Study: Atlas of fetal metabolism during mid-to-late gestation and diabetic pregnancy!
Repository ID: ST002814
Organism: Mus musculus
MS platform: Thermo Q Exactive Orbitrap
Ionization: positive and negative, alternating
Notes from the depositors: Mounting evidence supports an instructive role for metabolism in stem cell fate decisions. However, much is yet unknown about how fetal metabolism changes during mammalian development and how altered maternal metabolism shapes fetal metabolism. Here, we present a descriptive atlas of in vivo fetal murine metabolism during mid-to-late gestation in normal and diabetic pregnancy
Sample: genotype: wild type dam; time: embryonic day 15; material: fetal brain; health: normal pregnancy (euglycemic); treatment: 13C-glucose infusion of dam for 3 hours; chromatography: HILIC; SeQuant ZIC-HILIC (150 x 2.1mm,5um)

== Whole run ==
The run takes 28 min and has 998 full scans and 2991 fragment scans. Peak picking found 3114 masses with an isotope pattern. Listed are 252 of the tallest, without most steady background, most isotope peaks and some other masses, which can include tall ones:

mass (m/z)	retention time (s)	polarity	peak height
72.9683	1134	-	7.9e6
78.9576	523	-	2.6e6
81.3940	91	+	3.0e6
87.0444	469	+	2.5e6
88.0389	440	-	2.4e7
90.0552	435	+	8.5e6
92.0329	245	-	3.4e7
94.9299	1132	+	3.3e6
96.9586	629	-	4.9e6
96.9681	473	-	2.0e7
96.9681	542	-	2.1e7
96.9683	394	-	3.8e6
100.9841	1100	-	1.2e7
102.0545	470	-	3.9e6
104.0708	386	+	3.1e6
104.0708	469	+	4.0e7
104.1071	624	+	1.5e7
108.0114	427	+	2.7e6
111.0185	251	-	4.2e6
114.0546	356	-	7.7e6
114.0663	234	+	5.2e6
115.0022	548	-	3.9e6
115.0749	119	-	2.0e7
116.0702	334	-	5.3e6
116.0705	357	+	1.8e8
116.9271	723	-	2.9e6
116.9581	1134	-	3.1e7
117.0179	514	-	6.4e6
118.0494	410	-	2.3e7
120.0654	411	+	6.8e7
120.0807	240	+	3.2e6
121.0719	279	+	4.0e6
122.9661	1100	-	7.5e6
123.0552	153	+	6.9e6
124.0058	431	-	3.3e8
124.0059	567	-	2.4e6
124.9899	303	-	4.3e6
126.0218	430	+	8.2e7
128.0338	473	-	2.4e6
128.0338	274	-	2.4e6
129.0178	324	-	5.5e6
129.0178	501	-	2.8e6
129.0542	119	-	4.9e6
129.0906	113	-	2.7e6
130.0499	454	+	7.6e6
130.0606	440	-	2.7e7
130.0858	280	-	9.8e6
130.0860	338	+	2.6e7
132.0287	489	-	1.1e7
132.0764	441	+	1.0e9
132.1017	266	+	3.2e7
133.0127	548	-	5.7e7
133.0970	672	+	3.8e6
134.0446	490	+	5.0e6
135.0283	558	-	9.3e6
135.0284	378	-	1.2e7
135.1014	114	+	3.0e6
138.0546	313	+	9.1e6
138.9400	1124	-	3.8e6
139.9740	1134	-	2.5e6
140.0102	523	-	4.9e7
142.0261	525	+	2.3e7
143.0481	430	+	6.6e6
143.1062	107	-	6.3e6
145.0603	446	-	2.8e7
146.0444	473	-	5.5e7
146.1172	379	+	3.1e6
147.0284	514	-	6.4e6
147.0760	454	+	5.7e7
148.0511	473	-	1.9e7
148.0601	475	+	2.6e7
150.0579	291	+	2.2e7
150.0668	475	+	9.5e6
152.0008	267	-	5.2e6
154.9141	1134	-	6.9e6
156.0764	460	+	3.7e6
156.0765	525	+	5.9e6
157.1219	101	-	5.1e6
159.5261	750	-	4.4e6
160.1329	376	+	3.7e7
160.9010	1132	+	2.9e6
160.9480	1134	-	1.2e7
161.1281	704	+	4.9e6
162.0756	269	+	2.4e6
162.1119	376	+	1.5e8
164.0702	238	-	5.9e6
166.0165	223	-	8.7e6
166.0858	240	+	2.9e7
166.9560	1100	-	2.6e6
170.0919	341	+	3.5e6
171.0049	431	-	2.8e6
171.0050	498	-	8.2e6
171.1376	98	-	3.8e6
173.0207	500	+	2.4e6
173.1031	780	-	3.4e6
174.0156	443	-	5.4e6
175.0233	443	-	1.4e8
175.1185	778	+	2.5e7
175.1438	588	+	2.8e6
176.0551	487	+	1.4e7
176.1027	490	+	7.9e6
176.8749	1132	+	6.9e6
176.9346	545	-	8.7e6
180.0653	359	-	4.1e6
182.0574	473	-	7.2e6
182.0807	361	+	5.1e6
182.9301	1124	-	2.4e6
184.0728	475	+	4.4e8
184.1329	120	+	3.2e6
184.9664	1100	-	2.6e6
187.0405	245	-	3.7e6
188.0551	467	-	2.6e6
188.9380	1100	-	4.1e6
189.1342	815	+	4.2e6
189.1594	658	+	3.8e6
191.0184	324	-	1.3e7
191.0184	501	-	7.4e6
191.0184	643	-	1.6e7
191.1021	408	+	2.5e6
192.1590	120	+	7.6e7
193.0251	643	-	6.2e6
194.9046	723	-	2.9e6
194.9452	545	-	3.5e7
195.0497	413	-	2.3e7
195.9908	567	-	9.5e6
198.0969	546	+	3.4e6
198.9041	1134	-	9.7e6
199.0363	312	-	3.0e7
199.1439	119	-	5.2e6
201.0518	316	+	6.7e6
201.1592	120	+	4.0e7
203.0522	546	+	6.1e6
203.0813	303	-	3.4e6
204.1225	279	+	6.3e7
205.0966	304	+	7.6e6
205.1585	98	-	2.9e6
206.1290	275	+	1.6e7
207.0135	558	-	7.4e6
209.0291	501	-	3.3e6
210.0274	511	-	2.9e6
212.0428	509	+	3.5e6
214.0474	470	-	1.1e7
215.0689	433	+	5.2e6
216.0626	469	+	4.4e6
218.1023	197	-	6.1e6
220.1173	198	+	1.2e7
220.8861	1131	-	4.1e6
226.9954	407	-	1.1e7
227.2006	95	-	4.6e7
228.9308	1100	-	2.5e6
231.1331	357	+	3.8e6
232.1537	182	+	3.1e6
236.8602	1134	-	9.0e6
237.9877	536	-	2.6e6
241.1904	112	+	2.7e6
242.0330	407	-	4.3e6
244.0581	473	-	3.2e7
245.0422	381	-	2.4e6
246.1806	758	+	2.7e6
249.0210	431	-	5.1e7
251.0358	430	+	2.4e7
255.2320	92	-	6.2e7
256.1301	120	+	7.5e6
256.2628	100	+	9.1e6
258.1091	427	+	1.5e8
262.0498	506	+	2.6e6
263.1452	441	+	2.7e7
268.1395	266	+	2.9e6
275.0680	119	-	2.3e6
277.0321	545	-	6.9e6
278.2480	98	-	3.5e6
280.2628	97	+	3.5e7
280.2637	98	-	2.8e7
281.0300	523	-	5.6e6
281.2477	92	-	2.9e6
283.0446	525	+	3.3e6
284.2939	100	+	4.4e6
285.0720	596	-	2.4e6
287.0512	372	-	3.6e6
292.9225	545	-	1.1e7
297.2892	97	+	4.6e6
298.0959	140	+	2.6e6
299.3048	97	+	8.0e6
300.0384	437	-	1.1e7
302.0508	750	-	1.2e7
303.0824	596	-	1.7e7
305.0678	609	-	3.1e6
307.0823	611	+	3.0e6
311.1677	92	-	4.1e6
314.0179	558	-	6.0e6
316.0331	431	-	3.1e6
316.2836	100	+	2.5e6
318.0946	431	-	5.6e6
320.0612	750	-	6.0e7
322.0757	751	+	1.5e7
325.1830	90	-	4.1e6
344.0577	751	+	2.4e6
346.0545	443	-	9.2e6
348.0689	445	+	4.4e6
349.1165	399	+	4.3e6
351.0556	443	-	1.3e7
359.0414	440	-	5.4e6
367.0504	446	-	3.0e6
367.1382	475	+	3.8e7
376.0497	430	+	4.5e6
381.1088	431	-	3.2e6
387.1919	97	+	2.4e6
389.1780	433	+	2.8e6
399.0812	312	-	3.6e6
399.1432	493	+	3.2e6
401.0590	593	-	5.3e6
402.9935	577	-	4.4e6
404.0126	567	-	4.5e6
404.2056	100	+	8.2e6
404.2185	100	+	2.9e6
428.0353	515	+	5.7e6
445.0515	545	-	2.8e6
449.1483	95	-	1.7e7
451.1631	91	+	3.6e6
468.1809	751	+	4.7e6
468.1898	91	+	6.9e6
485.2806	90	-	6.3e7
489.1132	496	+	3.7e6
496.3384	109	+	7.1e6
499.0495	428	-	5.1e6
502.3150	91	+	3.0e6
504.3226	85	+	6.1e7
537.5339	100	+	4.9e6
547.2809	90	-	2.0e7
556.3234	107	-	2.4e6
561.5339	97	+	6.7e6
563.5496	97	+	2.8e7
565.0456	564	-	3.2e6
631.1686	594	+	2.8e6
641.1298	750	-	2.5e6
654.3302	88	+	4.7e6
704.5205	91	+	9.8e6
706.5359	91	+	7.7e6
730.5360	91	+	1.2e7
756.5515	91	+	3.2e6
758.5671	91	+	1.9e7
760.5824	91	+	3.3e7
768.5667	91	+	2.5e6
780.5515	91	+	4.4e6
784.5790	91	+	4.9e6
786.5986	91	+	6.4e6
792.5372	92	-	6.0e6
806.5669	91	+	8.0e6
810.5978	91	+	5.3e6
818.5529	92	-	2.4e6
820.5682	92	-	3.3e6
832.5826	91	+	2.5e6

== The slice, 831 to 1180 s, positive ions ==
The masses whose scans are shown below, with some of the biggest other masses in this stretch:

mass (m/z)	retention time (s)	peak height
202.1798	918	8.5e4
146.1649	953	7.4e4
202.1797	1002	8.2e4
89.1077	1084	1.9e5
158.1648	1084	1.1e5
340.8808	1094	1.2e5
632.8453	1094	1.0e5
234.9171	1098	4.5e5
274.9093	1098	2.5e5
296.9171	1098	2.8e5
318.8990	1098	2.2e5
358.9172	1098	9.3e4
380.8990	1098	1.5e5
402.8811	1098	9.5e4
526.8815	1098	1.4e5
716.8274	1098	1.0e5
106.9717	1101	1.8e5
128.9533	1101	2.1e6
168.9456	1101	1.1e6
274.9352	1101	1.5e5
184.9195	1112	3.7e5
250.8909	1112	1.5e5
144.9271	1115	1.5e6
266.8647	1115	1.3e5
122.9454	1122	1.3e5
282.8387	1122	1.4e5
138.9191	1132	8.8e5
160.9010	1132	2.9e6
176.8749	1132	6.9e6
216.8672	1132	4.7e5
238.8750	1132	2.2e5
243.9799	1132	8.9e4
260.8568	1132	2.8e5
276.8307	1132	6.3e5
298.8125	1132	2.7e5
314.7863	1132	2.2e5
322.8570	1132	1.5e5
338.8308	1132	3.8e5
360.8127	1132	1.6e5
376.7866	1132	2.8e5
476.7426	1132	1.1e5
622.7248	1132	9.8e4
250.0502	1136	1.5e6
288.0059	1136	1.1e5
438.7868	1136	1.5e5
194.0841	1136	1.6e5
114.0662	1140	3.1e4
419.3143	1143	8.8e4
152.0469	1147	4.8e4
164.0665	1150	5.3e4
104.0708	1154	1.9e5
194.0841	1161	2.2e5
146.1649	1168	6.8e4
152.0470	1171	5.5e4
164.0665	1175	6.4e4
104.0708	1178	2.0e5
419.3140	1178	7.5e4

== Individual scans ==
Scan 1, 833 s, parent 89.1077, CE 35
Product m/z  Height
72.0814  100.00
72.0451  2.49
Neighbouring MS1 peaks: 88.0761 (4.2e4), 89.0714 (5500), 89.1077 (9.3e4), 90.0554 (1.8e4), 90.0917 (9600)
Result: Tentative composition C4H13N2+.
Fragment ions: 72.0814 C4H10N+ (loss of NH3)

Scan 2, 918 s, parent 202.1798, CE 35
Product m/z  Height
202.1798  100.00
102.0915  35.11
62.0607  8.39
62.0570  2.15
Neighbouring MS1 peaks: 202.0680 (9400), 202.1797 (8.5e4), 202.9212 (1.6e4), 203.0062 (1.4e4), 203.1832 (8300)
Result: Composition C11H24NO2+; not identified further.
Fragment ions: 62.0607 C2H8NO+; 102.0915 C5H12NO+; 202.1798 C11H24NO2+ precursor
Possible structures for C11H23NO2 [M+H]+ (probability): 4-Hydroxy-1-(2-hydroxyethyl)-2,2,6,6-tetramethylpiperidine, CC1(C)CC(O)CC(C)(C)N1CCO (23%); other (77%)

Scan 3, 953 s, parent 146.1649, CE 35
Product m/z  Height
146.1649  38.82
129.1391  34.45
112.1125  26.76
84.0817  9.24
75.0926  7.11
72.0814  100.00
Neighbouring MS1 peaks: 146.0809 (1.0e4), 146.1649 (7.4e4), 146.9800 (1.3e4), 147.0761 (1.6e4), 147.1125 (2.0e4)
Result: [M+H]+ of spermidine (C7H19N3); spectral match. NCCCCNCCCN.
Fragment ions: 72.0814 C4H10N+ (*CCCCN); 75.0926 C3H11N2+ (loss of C4H9N); 129.1391 C7H17N2+ (loss of NH3); 146.1649 C7H20N3+ precursor

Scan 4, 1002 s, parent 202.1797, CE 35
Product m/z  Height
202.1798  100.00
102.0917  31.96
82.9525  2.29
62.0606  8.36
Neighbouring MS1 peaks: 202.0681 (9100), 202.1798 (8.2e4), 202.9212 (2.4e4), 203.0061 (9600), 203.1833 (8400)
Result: Composition C11H24NO2+; not identified further.
Fragment ions: 62.0606 C2H8NO+; 102.0917 C5H12NO+; 202.1798 C11H24NO2+ precursor
Possible structures for C11H23NO2 [M+H]+ (probability): 4-Hydroxy-1-(2-hydroxyethyl)-2,2,6,6-tetramethylpiperidine, CC1(C)CC(O)CC(C)(C)N1CCO (46%); other (54%)

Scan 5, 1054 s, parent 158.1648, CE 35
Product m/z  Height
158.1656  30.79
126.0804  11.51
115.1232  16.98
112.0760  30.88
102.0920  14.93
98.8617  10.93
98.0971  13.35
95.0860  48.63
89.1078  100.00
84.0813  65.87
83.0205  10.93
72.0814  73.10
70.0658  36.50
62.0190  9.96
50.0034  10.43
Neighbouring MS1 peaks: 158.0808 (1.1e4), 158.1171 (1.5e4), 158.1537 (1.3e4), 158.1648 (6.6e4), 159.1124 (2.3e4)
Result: Likely formula C8H19N3 ([M+H]+, ion C8H20N3+).
Fragment ions: 70.0658 C4H8N+ (loss of C4H12N2); 72.0814 C4H10N+ (loss of C4H10N2); 84.0813 C5H10N+ (loss of C3H10N2); 89.1078 C4H13N2+ (loss of C4H7N); 98.0971 C6H12N+ (loss of C2H8N2); 115.1232 C6H15N2+ (loss of C2H5N); 158.1656 C8H20N3+ precursor
Possible structures for C8H19N3 [M+H]+ (probability): NCC=CCNCCCCN (in silico) (15%); CNCCCNCC=CCN (in silico) (3%); other (82%)

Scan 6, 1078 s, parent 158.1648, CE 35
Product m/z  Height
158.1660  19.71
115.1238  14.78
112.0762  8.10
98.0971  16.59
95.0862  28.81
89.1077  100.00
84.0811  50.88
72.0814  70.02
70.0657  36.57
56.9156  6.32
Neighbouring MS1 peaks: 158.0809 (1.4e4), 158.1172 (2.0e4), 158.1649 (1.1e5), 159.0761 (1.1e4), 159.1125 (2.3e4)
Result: Likely formula C8H19N3 ([M+H]+, ion C8H20N3+).
Fragment ions: 70.0657 C4H8N+ (loss of C4H12N2); 72.0814 C4H10N+ (loss of C4H10N2); 84.0811 C5H10N+ (loss of C3H10N2); 89.1077 C4H13N2+ (loss of C4H7N); 98.0971 C6H12N+ (loss of C2H8N2); 115.1238 C6H15N2+ (loss of C2H5N); 158.1660 C8H20N3+ precursor
Possible structures for C8H19N3 [M+H]+ (probability): NCC=CCNCCCCN (in silico) (15%); CNCCCNCC=CCN (in silico) (3%); other (82%)

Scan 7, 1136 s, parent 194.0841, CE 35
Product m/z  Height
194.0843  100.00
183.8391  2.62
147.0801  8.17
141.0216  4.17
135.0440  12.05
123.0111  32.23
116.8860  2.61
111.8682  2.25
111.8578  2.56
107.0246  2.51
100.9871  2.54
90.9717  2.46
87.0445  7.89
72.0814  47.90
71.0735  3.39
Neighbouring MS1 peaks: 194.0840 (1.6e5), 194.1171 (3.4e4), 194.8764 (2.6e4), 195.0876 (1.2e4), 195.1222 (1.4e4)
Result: Tentative composition C7H16NO3S+.
Fragment ions: 72.0814 C4H10N+; 87.0445 C4H7O2+; 123.0111 C3H7O3S+ (loss of C4H9N); 194.0843 C7H16NO3S+ precursor

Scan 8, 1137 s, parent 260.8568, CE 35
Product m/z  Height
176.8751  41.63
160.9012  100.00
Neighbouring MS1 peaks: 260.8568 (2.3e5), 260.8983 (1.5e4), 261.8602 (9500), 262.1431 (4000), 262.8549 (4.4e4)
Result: Likely inorganic or metal-containing ion.

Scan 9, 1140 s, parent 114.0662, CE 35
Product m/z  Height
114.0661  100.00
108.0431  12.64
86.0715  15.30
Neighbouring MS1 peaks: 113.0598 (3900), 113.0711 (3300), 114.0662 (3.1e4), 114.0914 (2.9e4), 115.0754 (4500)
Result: Likely formula C4H7N3O ([M+H]+, ion C4H8N3O+). This scan alone may not settle the call. The spectrum may be mixed.
Fragment ions: 86.0715 C3H8N3+ (loss of CO); 114.0661 C4H8N3O+ precursor
Possible structures (probability): Creatinine, CN1CC(=O)NC1=N as [M+H]+ (22%); Creatine, CN(CC(=O)O)C(=N)N as [M+H-H2O]+ (5%); other (73%)

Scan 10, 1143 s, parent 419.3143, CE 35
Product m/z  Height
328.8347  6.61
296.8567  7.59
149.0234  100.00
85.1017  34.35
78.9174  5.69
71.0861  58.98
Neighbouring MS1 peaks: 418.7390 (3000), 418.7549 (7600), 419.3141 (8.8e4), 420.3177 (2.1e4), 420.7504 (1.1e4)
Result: Likely formula C26H42O4 ([M+H]+, ion C26H43O4+).
Fragment ions: 71.0861 C5H11+; 85.1017 C6H13+; 149.0234 C8H5O3+

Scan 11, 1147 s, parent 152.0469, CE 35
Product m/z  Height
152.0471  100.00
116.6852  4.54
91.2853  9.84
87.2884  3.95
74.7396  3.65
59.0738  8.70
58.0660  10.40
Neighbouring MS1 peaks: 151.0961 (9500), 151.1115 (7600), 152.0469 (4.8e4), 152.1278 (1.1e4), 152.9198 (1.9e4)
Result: Tentative composition C6H11KNO+. Another ion of the same compound would help confirm this.

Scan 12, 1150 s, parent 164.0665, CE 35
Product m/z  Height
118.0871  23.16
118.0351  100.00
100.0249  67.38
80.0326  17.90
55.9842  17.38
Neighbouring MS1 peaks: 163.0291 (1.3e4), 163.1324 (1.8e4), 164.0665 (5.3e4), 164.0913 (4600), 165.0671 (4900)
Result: Likely magnesium adduct ion: MgC6H10N3O+. This scan alone may not settle the call.

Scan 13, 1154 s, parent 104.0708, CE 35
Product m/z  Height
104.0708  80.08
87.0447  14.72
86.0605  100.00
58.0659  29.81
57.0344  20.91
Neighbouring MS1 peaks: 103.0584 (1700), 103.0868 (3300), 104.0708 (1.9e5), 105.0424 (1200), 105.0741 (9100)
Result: [M+H]+ of C4H9NO2; best candidate, uncertain: 3-aminoisobutanoic acid, CC(CN)C(=O)O.
Fragment ions: 57.0344 C3H5O+ (loss of CH5NO); 58.0659 C3H8N+ (loss of CH2O2); 86.0605 C4H8NO+ (loss of H2O); 87.0447 C4H7O2+ (loss of NH3); 104.0708 C4H10NO2+ precursor
Possible structures for C4H9NO2 [M+H]+ (probability): 3-aminoisobutanoic acid, CC(CN)C(=O)O (62%); other (38%)

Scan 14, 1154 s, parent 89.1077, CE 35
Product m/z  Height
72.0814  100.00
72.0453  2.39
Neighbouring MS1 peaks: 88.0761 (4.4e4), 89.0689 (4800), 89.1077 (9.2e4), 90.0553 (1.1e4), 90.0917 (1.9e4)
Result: [M+H]+ of C4H12N2, probably Putrescine, NCCCCN.
Fragment ions: 72.0814 C4H10N+ (loss of NH3)
Possible structures for C4H12N2 [M+H]+ (probability): Putrescine, NCCCCN (90%); other (10%)

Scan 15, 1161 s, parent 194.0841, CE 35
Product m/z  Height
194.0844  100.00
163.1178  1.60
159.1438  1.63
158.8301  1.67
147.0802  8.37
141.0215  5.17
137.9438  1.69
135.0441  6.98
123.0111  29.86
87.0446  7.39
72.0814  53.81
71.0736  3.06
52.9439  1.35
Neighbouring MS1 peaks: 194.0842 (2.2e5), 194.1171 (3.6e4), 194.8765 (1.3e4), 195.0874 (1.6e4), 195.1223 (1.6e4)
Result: Tentative composition C7H16NO3S+.
Fragment ions: 72.0814 C4H10N+; 87.0446 C4H7O2+; 123.0111 C3H7O3S+ (loss of C4H9N); 194.0844 C7H16NO3S+ precursor

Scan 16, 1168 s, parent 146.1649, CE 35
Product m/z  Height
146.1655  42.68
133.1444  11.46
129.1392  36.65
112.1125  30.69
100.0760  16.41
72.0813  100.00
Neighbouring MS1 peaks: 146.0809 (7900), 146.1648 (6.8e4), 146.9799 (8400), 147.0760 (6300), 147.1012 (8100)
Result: Likely formula C7H19N3 ([M+H]+, ion C7H20N3+).
Fragment ions: 72.0813 C4H10N+ (loss of C3H10N2); 129.1392 C7H17N2+ (loss of NH3); 146.1655 C7H20N3+ precursor

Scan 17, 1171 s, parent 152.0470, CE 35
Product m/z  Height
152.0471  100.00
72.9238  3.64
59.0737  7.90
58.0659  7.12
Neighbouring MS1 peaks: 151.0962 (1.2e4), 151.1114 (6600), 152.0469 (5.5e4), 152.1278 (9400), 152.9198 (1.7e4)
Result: Likely formula C6H11NO ([M+K]+, ion C6H11KNO+). Another ion of the same compound would help confirm this.
Fragment ions: 58.0659 C3H8N+ (loss of C3H3KO); 152.0471 C6H11KNO+ precursor

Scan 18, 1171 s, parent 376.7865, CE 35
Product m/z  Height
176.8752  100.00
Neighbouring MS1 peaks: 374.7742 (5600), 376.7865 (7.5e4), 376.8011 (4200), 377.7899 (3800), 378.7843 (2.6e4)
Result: Likely inorganic or metal-containing ion.

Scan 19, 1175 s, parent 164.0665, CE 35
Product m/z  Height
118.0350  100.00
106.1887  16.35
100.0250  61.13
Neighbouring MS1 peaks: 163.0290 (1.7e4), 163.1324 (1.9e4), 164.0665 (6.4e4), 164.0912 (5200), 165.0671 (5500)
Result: Likely magnesium adduct ion: MgC6H10N3O+. This scan alone may not settle the call.

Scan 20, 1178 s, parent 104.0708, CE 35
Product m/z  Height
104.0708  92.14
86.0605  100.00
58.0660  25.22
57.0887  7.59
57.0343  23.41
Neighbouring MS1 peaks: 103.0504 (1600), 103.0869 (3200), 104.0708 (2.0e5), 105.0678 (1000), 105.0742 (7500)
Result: [M+H]+ of C4H9NO2; best candidate, uncertain: 3-aminoisobutanoic acid, CC(CN)C(=O)O.
Fragment ions: 57.0343 C3H5O+ (loss of CH5NO); 58.0660 C3H8N+ (loss of CH2O2); 86.0605 C4H8NO+ (loss of H2O); 104.0708 C4H10NO2+ precursor
Possible structures for C4H9NO2 [M+H]+ (probability): 3-aminoisobutanoic acid, CC(CN)C(=O)O (62%); other (38%)

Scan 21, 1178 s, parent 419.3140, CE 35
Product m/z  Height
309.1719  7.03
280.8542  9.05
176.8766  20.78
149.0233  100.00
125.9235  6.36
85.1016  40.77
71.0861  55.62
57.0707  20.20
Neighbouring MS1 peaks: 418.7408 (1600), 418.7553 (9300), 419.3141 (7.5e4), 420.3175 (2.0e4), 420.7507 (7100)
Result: Likely formula C26H42O4 ([M+H]+, ion C26H43O4+).
Fragment ions: 57.0707 C4H9+; 71.0861 C5H11+; 85.1016 C6H13+; 149.0233 C8H5O3+

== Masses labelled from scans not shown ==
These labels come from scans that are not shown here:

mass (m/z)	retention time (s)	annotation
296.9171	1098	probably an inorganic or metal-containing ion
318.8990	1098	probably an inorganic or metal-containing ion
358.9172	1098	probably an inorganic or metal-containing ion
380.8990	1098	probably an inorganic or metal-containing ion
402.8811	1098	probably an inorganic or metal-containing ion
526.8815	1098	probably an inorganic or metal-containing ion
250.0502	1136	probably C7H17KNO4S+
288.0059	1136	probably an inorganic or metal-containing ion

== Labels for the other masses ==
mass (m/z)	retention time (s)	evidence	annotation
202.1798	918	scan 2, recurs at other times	C11H24NO2+ (perhaps background, or a peak's tail)
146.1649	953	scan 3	putatively spermidine, C7H19N3 [M+H]+
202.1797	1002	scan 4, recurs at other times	C11H24NO2+ (perhaps background, or a peak's tail)
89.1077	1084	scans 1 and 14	likely Putrescine, C4H12N2 [M+H]+
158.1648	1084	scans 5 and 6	probably C8H19N3 [M+H]+
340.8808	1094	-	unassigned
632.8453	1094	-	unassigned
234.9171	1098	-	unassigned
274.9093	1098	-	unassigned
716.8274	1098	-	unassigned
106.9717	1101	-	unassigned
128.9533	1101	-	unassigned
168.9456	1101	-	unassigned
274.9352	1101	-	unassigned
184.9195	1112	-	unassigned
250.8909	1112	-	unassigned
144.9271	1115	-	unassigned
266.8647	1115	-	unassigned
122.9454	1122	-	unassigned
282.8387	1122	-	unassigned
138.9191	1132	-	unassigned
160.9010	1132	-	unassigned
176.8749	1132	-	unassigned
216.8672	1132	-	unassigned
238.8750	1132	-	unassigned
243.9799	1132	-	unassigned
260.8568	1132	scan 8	probably an inorganic or metal-containing ion
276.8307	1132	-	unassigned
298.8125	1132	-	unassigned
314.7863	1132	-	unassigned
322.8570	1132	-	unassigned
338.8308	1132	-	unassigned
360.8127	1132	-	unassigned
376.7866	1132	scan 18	probably an inorganic or metal-containing ion
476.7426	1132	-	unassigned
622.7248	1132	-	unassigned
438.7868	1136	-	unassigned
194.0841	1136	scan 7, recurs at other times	tentatively C7H16NO3S+ (perhaps background, or a peak's tail)
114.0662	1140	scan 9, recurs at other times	probably C4H7N3O [M+H]+ (the spectrum may be mixed) (perhaps background, or a peak's tail)
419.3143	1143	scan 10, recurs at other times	probably C26H42O4 [M+H]+ (perhaps background, or a peak's tail)
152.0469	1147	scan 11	tentatively C6H11KNO+
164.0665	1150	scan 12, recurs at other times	probably a magnesium adduct ion (perhaps background, or a peak's tail)
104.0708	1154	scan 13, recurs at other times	tentatively 3-aminoisobutanoic acid, C4H9NO2 [M+H]+ (perhaps background, or a peak's tail)
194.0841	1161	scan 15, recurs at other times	tentatively C7H16NO3S+ (perhaps background, or a peak's tail)
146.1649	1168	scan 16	probably C7H19N3 [M+H]+
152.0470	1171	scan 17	probably C6H11NO [M+K]+
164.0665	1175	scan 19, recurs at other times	probably a magnesium adduct ion (perhaps background, or a peak's tail)
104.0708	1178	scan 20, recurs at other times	tentatively 3-aminoisobutanoic acid, C4H9NO2 [M+H]+ (perhaps background, or a peak's tail)
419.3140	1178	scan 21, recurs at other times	probably C26H42O4 [M+H]+ (perhaps background, or a peak's tail)